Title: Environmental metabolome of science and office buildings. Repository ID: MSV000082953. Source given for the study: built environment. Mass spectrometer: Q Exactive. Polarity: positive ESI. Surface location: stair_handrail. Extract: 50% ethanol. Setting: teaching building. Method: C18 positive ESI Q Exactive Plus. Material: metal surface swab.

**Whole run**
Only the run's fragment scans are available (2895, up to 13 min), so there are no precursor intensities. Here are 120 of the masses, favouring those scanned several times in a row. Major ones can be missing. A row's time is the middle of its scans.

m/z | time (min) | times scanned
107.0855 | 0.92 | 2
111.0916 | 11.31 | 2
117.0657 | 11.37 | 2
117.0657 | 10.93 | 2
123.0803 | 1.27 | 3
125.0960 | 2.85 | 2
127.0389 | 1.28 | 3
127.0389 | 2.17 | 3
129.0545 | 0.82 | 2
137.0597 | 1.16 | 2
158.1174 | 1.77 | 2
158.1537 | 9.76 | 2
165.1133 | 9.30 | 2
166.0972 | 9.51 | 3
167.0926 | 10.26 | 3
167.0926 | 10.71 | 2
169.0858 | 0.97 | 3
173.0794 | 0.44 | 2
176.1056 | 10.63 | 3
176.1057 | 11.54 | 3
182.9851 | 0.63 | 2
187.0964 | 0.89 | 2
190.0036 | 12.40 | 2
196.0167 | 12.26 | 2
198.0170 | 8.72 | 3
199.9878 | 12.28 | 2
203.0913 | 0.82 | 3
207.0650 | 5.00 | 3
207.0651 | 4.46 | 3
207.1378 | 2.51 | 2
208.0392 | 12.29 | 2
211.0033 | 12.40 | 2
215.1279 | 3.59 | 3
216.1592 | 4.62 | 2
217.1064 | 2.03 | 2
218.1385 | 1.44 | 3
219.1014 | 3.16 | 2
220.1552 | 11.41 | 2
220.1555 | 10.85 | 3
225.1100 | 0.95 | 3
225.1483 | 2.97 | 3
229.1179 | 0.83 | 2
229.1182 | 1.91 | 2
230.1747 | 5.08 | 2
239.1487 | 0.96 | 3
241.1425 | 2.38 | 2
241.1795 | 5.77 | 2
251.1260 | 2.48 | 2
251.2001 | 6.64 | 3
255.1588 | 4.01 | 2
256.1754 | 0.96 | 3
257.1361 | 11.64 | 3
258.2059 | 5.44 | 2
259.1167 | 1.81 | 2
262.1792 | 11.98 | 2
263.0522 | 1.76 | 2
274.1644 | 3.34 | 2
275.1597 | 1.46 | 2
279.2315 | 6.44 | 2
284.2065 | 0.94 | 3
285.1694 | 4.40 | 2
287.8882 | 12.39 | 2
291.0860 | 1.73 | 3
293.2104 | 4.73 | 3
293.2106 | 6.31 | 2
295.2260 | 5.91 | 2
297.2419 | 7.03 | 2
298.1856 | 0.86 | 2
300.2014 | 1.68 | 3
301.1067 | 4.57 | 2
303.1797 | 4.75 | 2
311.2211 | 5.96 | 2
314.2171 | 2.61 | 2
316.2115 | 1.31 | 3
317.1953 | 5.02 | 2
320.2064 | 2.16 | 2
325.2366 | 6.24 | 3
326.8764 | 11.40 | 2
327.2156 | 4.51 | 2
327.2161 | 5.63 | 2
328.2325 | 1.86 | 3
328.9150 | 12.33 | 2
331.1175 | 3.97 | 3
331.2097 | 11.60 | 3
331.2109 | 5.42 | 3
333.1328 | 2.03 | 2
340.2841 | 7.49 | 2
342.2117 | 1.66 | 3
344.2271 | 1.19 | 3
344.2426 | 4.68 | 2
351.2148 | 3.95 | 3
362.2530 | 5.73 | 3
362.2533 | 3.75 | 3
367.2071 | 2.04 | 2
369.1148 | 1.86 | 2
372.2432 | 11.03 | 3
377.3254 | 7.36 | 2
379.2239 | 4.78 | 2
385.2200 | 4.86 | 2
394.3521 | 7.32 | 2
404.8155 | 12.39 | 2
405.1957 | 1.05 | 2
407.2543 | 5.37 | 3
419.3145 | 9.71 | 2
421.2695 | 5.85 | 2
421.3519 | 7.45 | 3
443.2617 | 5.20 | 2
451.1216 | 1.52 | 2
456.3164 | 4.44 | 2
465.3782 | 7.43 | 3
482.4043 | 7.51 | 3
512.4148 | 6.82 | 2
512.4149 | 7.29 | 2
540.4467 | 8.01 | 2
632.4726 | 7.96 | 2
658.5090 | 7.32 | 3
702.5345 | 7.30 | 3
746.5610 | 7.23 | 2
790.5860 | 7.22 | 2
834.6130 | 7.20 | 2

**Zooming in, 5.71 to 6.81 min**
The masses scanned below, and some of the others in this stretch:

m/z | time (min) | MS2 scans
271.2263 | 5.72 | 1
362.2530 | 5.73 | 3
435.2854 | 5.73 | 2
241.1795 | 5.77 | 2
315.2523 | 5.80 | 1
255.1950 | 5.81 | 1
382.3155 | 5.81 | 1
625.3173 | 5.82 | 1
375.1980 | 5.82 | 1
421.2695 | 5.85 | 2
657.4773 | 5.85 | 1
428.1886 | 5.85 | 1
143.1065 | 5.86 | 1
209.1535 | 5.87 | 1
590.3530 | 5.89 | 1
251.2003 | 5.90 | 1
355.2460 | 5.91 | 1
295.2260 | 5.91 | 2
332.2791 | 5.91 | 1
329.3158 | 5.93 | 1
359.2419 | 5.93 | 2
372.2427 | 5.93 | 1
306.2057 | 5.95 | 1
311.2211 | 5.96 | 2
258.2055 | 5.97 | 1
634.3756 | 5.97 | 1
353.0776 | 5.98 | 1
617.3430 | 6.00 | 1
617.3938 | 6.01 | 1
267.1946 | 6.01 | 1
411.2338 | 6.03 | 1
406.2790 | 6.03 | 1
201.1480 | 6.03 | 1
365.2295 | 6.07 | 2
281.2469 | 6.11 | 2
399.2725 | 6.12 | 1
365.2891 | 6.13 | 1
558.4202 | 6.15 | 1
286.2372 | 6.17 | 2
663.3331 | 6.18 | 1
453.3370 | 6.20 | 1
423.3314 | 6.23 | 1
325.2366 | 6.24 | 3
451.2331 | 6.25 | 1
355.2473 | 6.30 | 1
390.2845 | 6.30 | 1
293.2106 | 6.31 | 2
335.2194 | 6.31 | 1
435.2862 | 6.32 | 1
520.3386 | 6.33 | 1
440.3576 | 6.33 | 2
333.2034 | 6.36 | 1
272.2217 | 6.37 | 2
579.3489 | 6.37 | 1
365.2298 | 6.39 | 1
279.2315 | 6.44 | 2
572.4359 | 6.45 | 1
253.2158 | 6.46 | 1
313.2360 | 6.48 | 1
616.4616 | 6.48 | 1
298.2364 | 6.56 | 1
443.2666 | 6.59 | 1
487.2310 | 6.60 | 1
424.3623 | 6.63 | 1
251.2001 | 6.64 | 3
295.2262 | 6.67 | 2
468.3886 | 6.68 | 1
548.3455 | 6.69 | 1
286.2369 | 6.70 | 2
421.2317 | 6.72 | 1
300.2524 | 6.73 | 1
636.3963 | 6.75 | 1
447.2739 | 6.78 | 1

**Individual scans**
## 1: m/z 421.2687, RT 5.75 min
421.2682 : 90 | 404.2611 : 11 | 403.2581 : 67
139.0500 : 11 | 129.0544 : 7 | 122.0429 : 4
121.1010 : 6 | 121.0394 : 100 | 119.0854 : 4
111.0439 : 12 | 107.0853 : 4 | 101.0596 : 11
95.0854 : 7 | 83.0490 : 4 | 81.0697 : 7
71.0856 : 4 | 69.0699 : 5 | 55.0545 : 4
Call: Level 4: C23H37N2O5+.
Peak assignments: 421.2682: C23H37N2O5+ precursor; 403.2581: C23H35N2O4+; 139.0500: C6H7N2O2+; 129.0544: C6H9O3+; 121.1010: C9H13+; 121.0394: C6H5N2O+; 111.0439: C6H7O2+; 107.0853: C8H11+; 101.0596: C5H9O2+; 95.0854: C7H11+; 81.0697: C6H9+; 71.0856: C5H11+; 69.0699: C5H9+; 55.0545: C4H7+

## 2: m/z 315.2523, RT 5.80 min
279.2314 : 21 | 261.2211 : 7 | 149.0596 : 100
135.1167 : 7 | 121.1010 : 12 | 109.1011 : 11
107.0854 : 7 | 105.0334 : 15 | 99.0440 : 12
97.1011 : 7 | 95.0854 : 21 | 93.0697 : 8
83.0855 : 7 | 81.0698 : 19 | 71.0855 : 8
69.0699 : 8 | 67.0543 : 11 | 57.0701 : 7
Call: The ion is C18H35O4+.
Peak assignments: 279.2314: C18H31O2+; 261.2211: C18H29O+; 135.1167: C10H15+; 121.1010: C9H13+; 109.1011: C8H13+; 107.0854: C8H11+; 105.0334: C7H5O+; 99.0440: C5H7O2+; 97.1011: C7H13+; 95.0854: C7H11+; 93.0697: C7H9+; 83.0855: C6H11+; 81.0698: C6H9+; 71.0855: C5H11+; 69.0699: C5H9+; 67.0543: C5H7+; 57.0701: C4H9+

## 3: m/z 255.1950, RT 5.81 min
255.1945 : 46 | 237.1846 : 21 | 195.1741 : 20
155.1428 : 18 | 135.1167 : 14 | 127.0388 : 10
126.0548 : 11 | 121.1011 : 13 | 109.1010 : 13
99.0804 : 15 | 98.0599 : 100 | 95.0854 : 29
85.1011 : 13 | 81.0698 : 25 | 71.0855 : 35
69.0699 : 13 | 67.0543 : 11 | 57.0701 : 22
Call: The ion is C15H27O3+.
Peak assignments: 255.1945: C15H27O3+ precursor; 237.1846: C15H25O2+; 195.1741: C13H23O+; 155.1428: C10H19O+; 135.1167: C10H15+; 127.0388: C6H7O3+; 121.1011: C9H13+; 109.1010: C8H13+; 99.0804: C6H11O+; 95.0854: C7H11+; 85.1011: C6H13+; 81.0698: C6H9+; 71.0855: C5H11+; 69.0699: C5H9+; 67.0543: C5H7+; 57.0701: C4H9+

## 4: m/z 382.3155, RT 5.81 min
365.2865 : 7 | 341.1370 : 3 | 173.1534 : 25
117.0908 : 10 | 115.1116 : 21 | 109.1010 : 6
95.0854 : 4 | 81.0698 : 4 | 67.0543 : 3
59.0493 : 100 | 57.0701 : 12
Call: C19H44NO6+; most likely C19H40O6 as [M+NH4]+. No structure assigned. Class: Organooxygen compounds.
Peak assignments: 173.1534: C10H21O2+; 117.0908: C6H13O2+; 115.1116: C7H15O+; 109.1010: C8H13+; 81.0698: C6H9+; 59.0493: C3H7O+; 57.0701: C4H9+
Possible structures for C19H40O6 [M+NH4]+ (probability): 5,8,11,14-tetramethyl-4,7,10,13,16-pentaoxaicosan-2-ol, CCCCOCC(C)OCC(C)OCC(C)OCC(C)OCC(C)O: 0.21; CCCCOC(C)COC(C)COC(C)COC(C)COC(C)CO: 0.10; CC(C)COC(C)COC(C)COC(C)COC(C)COC(C)CO: 0.06; not listed: 0.63

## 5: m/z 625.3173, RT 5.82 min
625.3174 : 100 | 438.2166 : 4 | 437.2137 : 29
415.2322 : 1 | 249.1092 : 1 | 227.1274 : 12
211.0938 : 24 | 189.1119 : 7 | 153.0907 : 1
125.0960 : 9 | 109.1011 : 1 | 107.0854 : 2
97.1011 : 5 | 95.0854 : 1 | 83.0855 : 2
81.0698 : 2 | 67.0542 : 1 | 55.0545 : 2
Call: Best ion formula, uncertain: C30H50NaO12+.
Peak assignments: 625.3174: C30H50NaO12+ precursor; 437.2137: C21H34NaO8+; 415.2322: C21H35O8+; 249.1092: C12H18NaO4+; 227.1274: C12H19O4+; 211.0938: C9H16NaO4+; 189.1119: C9H17O4+; 153.0907: C9H13O2+; 125.0960: C8H13O+; 109.1011: C8H13+; 107.0854: C8H11+; 97.1011: C7H13+; 95.0854: C7H11+; 83.0855: C6H11+; 81.0698: C6H9+; 67.0542: C5H7+; 55.0545: C4H7+

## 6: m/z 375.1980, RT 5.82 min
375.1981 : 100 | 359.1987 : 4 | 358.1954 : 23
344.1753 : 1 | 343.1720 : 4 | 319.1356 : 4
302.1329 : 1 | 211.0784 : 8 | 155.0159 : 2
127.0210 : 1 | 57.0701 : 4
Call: C22H31O3S+; most likely C22H30O3S as [M+H]+. No structure assigned. Class: Benzene and substituted derivatives.
Peak assignments: 375.1981: C22H31O3S+ precursor; 358.1954: C22H30O2S+•; 343.1720: C21H27O2S+; 319.1356: C18H23O3S+; 211.0784: C11H15O2S+; 155.0159: C7H7O2S+; 57.0701: C4H9+
Possible structures for C22H30O3S [M+H]+ (probability): Cc1cc(O)c(C(C)(C)C)cc1S(=O)c1cc(C(C)(C)C)c(O)cc1C: 0.36; Cc1cc(S(=O)c2cc(C)c(O)c(C(C)(C)C)c2)cc(C(C)(C)C)c1O: 0.18; not listed: 0.46

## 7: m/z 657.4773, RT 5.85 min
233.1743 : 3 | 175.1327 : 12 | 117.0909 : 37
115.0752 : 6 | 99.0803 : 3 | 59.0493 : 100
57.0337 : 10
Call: Likely PPG (11), CC(O)COC(C)COC(C)COC(C)COC(C)COC(C)COC(C)COC(C)COC(C)COC(C)COC(C)CO (C33H68O12, [M+H]+). Class: Organooxygen compounds.
Peak assignments: 175.1327: C9H19O3+; 117.0909: C6H13O2+; 115.0752: C6H11O2+; 59.0493: C3H7O+; 57.0337: C3H5O+
Possible structures for C33H68O12 [M+H]+ (probability): PPG (11), CC(O)COC(C)COC(C)COC(C)COC(C)COC(C)COC(C)COC(C)COC(C)COC(C)COC(C)CO: 0.75; not listed: 0.25

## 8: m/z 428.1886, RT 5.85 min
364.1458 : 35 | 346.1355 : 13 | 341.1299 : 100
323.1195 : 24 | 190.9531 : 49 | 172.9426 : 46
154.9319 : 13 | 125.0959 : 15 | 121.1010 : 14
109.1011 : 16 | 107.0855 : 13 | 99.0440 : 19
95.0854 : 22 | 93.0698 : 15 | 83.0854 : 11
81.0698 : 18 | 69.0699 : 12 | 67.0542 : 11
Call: By mass alone: 125.0959 C8H13O+, 121.1010 C9H13+, 109.1011 C8H13+, 107.0855 C8H11+, 99.0440 C5H7O2+, 95.0854 C7H11+, 93.0698 C7H9+, 83.0854 C6H11+, 81.0698 C6H9+, 69.0699 C5H9+, 67.0542 C5H7+.

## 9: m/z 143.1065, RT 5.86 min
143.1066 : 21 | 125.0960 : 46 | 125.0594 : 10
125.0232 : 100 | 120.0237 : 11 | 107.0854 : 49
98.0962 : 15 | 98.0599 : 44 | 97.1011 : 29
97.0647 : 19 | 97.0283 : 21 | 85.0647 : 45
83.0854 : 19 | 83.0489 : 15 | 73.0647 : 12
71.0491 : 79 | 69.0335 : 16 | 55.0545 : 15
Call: The ion is C8H15O2+.
Peak assignments: 143.1066: C8H15O2+ precursor; 125.0960: C8H13O+; 107.0854: C8H11+; 97.1011: C7H13+; 97.0647: C6H9O+; 85.0647: C5H9O+; 83.0854: C6H11+; 83.0489: C5H7O+; 73.0647: C4H9O+; 71.0491: C4H7O+; 69.0335: C4H5O+; 55.0545: C4H7+

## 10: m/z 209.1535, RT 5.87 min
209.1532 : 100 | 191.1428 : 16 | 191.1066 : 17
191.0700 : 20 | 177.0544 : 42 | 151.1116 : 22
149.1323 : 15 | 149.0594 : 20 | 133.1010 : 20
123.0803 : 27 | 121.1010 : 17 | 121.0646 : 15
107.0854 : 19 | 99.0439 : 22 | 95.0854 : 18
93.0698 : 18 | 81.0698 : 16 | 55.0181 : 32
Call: The ion is C13H21O2+.
Peak assignments: 209.1532: C13H21O2+ precursor; 191.1428: C13H19O+; 151.1116: C10H15O+; 149.1323: C11H17+; 133.1010: C10H13+; 123.0803: C8H11O+; 121.1010: C9H13+; 121.0646: C8H9O+; 107.0854: C8H11+; 99.0439: C5H7O2+; 95.0854: C7H11+; 93.0698: C7H9+; 81.0698: C6H9+; 55.0181: C3H3O+

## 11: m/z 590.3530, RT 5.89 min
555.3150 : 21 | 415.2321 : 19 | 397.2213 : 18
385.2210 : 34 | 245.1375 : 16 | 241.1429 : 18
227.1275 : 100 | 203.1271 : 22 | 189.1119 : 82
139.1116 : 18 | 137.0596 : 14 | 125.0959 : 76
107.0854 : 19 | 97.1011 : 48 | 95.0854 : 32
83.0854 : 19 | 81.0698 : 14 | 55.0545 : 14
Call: Best ion formula, uncertain: C29H52NO11+.
Peak assignments: 555.3150: C29H47O10+; 415.2321: C21H35O8+; 397.2213: C21H33O7+; 385.2210: C20H33O7+; 245.1375: C12H21O5+; 241.1429: C13H21O4+; 227.1275: C12H19O4+; 203.1271: C10H19O4+; 189.1119: C9H17O4+; 139.1116: C9H15O+; 137.0596: C8H9O2+; 125.0959: C8H13O+; 107.0854: C8H11+; 97.1011: C7H13+; 95.0854: C7H11+; 83.0854: C6H11+; 81.0698: C6H9+; 55.0545: C4H7+

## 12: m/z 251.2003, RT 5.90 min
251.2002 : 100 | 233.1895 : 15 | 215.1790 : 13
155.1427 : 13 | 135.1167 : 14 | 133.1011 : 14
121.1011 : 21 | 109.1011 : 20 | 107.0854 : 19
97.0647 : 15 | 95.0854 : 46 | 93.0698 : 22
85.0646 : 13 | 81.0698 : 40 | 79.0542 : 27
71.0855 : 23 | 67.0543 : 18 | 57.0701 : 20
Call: Precursor loses H2O to 233.1895, 2 H2O to 215.1790. By mass alone: 155.1427 C10H19O+, 135.1167 C10H15+, 133.1011 C10H13+, 121.1011 C9H13+, 109.1011 C8H13+, 107.0854 C8H11+, 97.0647 C6H9O+, 95.0854 C7H11+, 93.0698 C7H9+, 85.0646 C5H9O+, 81.0698 C6H9+, 79.0542 C6H7+, 71.0855 C5H11+, 67.0543 C5H7+, 57.0701 C4H9+.

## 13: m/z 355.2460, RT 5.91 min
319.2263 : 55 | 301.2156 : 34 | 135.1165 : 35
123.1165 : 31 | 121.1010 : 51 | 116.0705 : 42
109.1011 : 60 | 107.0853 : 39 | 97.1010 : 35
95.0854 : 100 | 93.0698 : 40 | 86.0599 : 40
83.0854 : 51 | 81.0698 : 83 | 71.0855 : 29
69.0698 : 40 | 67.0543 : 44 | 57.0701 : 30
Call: By mass alone: 135.1165 C10H15+, 123.1165 C9H15+, 121.1010 C9H13+, 116.0705 C5H10NO2+, 109.1011 C8H13+, 107.0853 C8H11+, 97.1010 C7H13+, 95.0854 C7H11+, 93.0698 C7H9+, 86.0599 C4H8NO+, 83.0854 C6H11+, 81.0698 C6H9+, 71.0855 C5H11+, 69.0698 C5H9+, 67.0543 C5H7+, 57.0701 C4H9+.

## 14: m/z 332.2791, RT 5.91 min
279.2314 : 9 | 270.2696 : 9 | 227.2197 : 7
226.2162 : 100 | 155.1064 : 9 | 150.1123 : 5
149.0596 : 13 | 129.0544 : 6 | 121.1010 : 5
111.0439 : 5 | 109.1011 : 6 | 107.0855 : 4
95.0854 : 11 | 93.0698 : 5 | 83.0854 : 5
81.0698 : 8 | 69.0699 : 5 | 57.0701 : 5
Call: Best ion formula, uncertain: C18H38NO4+.
Peak assignments: 279.2314: C18H31O2+; 226.2162: C14H28NO+; 155.1064: C9H15O2+; 150.1123: C6H16NO3+; 129.0544: C6H9O3+; 121.1010: C9H13+; 111.0439: C6H7O2+; 109.1011: C8H13+; 107.0855: C8H11+; 95.0854: C7H11+; 93.0698: C7H9+; 83.0854: C6H11+; 81.0698: C6H9+; 69.0699: C5H9+; 57.0701: C4H9+
Possible structures for C18H37NO4 [M+H]+ (probability): N-[2-[2-(2-hydroxyethoxy)ethoxy]ethyl]dodecanamide, CCCCCCCCCCCC(=O)NCCOCCOCCO: 0.14; not listed: 0.86

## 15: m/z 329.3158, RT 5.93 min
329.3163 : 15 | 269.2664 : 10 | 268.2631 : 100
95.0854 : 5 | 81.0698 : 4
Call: [M+H]+ of C19H40N2O2; probably N,N-dimethyl-3-(tetradecanoylamino)propan-1-amine oxide, CCCCCCCCCCCCCC(=O)NCCC[N+](C)(C)[O-] or a near isomer. Class: Fatty Acyls.
Peak assignments: 329.3163: C19H41N2O2+ precursor; 268.2631: C17H34NO+; 95.0854: C7H11+

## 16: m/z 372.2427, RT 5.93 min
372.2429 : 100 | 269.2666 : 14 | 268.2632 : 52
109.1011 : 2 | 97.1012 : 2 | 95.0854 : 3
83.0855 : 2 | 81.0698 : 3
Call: By mass alone: 95.0854 C7H11+, 81.0698 C6H9+.

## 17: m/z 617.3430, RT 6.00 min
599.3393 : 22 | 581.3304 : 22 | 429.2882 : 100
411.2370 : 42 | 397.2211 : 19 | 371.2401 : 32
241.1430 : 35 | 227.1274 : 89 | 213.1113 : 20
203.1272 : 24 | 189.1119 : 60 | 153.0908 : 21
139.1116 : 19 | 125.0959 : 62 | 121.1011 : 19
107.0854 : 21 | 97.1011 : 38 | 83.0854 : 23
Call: By mass alone: 139.1116 C9H15O+, 125.0959 C8H13O+, 121.1011 C9H13+, 107.0854 C8H11+, 97.1011 C7H13+, 83.0854 C6H11+. Ranked ion formulas (unconfirmed): C33H49N2O9+ 0.37; C34H53N2O4S2+ 0.11.

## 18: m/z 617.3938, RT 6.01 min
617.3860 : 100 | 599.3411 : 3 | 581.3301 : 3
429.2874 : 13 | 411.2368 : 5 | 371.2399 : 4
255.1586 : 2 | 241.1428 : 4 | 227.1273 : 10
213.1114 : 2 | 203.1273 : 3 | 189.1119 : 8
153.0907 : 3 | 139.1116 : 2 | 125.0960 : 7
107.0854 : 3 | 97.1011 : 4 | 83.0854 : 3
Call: By mass alone: 139.1116 C9H15O+, 125.0960 C8H13O+, 107.0854 C8H11+, 97.1011 C7H13+, 83.0854 C6H11+.

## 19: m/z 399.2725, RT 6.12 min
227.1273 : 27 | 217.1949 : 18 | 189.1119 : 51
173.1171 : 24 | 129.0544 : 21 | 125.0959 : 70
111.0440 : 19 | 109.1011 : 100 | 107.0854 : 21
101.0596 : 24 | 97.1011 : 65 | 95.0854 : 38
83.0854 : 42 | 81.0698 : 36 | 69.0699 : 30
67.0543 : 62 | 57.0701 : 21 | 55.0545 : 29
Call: By mass alone: 173.1171 C9H17O3+, 129.0544 C6H9O3+, 125.0959 C8H13O+, 111.0440 C6H7O2+, 109.1011 C8H13+, 107.0854 C8H11+, 101.0596 C5H9O2+, 97.1011 C7H13+, 95.0854 C7H11+, 83.0854 C6H11+, 81.0698 C6H9+, 69.0699 C5H9+, 67.0543 C5H7+, 57.0701 C4H9+, 55.0545 C4H7+. Ranked ion formulas (unconfirmed): C22H39O6+ 0.48.

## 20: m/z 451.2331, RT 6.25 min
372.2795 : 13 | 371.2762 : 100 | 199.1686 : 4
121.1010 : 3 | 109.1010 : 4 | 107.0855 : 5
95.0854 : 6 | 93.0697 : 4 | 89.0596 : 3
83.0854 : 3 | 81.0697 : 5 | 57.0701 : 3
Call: Precursor loses SO3 to 371.2762. By mass alone: 95.0854 C7H11+, 81.0697 C6H9+.

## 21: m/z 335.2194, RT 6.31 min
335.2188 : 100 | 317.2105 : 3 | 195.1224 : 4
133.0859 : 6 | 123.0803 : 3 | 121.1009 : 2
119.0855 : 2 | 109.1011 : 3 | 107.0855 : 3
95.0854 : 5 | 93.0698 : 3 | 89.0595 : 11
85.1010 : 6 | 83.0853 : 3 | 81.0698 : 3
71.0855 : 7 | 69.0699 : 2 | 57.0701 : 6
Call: Best ion formula, uncertain: C18H32NaO4+. This spectrum alone may not be enough to confirm it.
Peak assignments: 335.2188: C18H32NaO4+ precursor; 123.0803: C8H11O+; 121.1009: C9H13+; 119.0855: C9H11+; 109.1011: C8H13+; 107.0855: C8H11+; 95.0854: C7H11+; 93.0698: C7H9+; 85.1010: C6H13+; 83.0853: C6H11+; 81.0698: C6H9+; 71.0855: C5H11+; 69.0699: C5H9+; 57.0701: C4H9+

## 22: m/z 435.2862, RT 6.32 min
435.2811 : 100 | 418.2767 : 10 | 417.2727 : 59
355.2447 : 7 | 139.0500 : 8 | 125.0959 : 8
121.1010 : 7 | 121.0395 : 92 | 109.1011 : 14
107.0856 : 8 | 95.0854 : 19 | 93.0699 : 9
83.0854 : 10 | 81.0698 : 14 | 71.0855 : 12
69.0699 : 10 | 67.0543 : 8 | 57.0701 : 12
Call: By mass alone: 139.0500 C6H7N2O2+, 125.0959 C8H13O+, 121.1010 C9H13+, 109.1011 C8H13+, 107.0856 C8H11+, 95.0854 C7H11+, 93.0699 C7H9+, 83.0854 C6H11+, 81.0698 C6H9+, 71.0855 C5H11+, 69.0699 C5H9+, 67.0543 C5H7+, 57.0701 C4H9+.

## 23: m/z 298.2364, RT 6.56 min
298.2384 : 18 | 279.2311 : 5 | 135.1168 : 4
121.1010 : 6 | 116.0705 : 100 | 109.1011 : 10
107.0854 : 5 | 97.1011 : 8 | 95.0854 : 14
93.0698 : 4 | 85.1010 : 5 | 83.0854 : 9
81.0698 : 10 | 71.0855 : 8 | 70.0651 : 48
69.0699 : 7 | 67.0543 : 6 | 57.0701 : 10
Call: C17H32NO3+; most likely C17H31NO3 as [M+H]+. No structure assigned.
Peak assignments: 298.2384: C17H32NO3+ precursor; 121.1010: C9H13+; 116.0705: C5H10NO2+; 109.1011: C8H13+; 107.0854: C8H11+; 97.1011: C7H13+; 95.0854: C7H11+; 93.0698: C7H9+; 85.1010: C6H13+; 83.0854: C6H11+; 81.0698: C6H9+; 71.0855: C5H11+; 70.0651: C4H8N+; 69.0699: C5H9+; 67.0543: C5H7+; 57.0701: C4H9+

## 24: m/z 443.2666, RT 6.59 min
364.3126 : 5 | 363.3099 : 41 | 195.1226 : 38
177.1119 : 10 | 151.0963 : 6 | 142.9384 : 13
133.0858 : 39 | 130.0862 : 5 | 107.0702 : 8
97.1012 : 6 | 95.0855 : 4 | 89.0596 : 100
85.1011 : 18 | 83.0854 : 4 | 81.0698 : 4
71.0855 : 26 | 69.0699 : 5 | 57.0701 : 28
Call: [M+H]+ of C20H42O8S; a weak lead is CCCCCCCCCCCCOCCOCCOCCOCCOS(=O)(=O)O or something close to it. Class: Organic sulfuric acids and derivatives.
Peak assignments: 363.3099: C20H43O5+; 195.1226: C8H19O5+; 177.1119: C8H17O4+; 151.0963: C6H15O4+; 133.0858: C6H13O3+; 107.0702: C4H11O3+; 97.1012: C7H13+; 89.0596: C4H9O2+; 85.1011: C6H13+; 83.0854: C6H11+; 81.0698: C6H9+; 71.0855: C5H11+; 69.0699: C5H9+; 57.0701: C4H9+

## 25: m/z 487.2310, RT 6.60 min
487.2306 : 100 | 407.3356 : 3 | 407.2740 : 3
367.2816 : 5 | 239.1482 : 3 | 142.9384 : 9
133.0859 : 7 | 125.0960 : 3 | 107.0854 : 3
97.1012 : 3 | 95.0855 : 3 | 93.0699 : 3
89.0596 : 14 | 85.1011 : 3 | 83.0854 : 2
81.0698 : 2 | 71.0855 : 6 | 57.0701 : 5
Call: Comes out with scan 24, and together they fit one molecule, C20H42O8S, as [M+H]+ there and [M+2Na-H]+ here. Without that clue: Precursor loses SO3 to 407.2740. By mass alone: 133.0859 C6H13O3+, 125.0960 C8H13O+, 107.0854 C8H11+, 97.1012 C7H13+, 95.0855 C7H11+, 93.0699 C7H9+, 89.0596 C4H9O2+, 85.1011 C6H13+, 83.0854 C6H11+, 81.0698 C6H9+, 71.0855 C5H11+, 57.0701 C4H9+. Often a marker: 133.0859 (polyethylene glycol unit), 89.0596 (polyethylene glycol unit); isomers are possible.

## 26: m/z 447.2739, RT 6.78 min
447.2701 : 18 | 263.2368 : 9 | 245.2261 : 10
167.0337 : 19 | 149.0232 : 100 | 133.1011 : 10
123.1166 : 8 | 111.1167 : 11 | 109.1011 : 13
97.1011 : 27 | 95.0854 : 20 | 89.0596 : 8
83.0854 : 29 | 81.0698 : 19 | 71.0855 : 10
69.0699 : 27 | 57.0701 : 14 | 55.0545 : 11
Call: Best ion formula, uncertain: C26H39O6+.
Peak assignments: 447.2701: C26H39O6+ precursor; 263.2368: C18H31O+; 245.2261: C18H29+; 167.0337: C8H7O4+; 149.0232: C8H5O3+; 133.1011: C10H13+; 123.1166: C9H15+; 111.1167: C8H15+; 109.1011: C8H13+; 97.1011: C7H13+; 95.0854: C7H11+; 83.0854: C6H11+; 81.0698: C6H9+; 71.0855: C5H11+; 69.0699: C5H9+; 57.0701: C4H9+; 55.0545: C4H7+

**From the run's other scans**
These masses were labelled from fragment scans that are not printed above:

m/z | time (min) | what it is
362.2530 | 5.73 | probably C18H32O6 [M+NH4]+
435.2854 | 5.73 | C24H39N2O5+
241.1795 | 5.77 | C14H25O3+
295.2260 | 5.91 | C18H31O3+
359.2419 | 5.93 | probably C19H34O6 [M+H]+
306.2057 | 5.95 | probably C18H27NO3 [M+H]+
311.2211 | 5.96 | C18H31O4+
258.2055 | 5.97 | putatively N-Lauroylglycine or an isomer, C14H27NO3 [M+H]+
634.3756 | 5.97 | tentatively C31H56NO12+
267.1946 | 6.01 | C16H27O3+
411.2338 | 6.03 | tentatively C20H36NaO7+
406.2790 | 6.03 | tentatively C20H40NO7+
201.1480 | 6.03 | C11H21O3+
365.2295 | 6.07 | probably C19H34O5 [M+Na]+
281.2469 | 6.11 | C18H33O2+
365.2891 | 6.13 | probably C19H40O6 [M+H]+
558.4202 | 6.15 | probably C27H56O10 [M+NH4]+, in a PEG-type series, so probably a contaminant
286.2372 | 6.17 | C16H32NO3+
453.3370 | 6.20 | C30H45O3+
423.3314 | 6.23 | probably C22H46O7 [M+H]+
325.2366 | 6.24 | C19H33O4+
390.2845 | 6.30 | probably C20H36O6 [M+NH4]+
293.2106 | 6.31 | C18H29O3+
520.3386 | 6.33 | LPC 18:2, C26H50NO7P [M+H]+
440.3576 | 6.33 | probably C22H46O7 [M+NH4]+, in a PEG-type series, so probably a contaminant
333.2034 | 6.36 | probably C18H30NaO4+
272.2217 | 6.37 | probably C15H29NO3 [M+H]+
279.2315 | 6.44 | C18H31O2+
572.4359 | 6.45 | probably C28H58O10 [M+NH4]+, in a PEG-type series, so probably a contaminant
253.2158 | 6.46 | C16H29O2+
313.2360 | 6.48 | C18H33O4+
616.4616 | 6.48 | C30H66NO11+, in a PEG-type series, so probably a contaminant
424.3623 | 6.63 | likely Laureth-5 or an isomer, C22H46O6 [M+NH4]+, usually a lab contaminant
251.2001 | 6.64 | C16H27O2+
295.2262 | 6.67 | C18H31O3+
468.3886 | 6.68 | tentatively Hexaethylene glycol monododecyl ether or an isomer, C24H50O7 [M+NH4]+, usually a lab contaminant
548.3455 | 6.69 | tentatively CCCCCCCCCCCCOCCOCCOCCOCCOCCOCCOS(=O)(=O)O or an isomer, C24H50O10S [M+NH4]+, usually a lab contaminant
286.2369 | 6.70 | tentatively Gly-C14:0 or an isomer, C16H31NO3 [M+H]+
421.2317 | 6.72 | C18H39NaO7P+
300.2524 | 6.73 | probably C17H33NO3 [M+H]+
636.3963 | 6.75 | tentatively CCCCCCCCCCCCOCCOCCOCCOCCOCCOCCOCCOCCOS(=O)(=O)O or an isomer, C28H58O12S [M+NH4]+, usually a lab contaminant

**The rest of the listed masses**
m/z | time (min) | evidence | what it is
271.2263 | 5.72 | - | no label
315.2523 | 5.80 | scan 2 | C18H35O4+
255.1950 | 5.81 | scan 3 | C15H27O3+
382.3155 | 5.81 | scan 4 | probably C19H40O6 [M+NH4]+, in a PEG-type series, so probably a contaminant
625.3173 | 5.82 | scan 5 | tentatively C30H50NaO12+
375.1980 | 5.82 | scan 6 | probably C22H30O3S [M+H]+
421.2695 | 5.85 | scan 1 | C23H37N2O5+
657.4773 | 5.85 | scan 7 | likely PPG (11), C33H68O12 [M+H]+, usually a lab contaminant
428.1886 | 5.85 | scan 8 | no label
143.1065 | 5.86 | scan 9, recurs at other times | C8H15O2+ (perhaps background, or a peak's tail)
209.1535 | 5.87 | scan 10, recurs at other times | C13H21O2+ (perhaps background, or a peak's tail)
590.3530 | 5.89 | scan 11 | tentatively C29H52NO11+
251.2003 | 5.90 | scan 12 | no label
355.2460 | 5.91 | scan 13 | no label
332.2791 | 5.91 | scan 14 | tentatively C18H38NO4+
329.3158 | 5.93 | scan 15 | likely N,N-dimethyl-3-(tetradecanoylamino)propan-1-amine oxide or an isomer, C19H40N2O2 [M+H]+, usually a lab contaminant
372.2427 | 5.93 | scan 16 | no label
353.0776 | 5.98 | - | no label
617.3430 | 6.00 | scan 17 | no label
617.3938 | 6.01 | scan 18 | no label
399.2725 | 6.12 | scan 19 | no label
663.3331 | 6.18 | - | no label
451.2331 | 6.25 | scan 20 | no label
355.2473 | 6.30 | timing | probably [M+H-H2O]+ of the molecule that gives 390.2845 (C20H36O6)
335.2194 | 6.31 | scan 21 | tentatively C18H32NaO4+
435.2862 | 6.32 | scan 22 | no label
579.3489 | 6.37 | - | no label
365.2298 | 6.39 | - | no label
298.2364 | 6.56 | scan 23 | probably C17H31NO3 [M+H]+
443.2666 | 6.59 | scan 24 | tentatively CCCCCCCCCCCCOCCOCCOCCOCCOS(=O)(=O)O or an isomer, C20H42O8S [M+H]+, usually a lab contaminant
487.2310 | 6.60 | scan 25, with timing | probably [M+2Na-H]+ of the molecule that gives 443.2666 (tentatively CCCCCCCCCCCCOCCOCCOCCOCCOS(=O)(=O)O or an isomer), usually a lab contaminant
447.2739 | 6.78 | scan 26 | tentatively C26H39O6+

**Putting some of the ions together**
- At 6.30 min, 2 masses probably come from one molecule, C20H36O6: 390.2845 [M+NH4]+ and 355.2473 [M+H-H2O]+.
- At 6.59 min, 2 masses probably come from one molecule, tentatively CCCCCCCCCCCCOCCOCCOCCOCCOS(=O)(=O)O or an isomer (C20H42O8S), usually a lab contaminant: 443.2666 [M+H]+ and 487.2310 [M+2Na-H]+.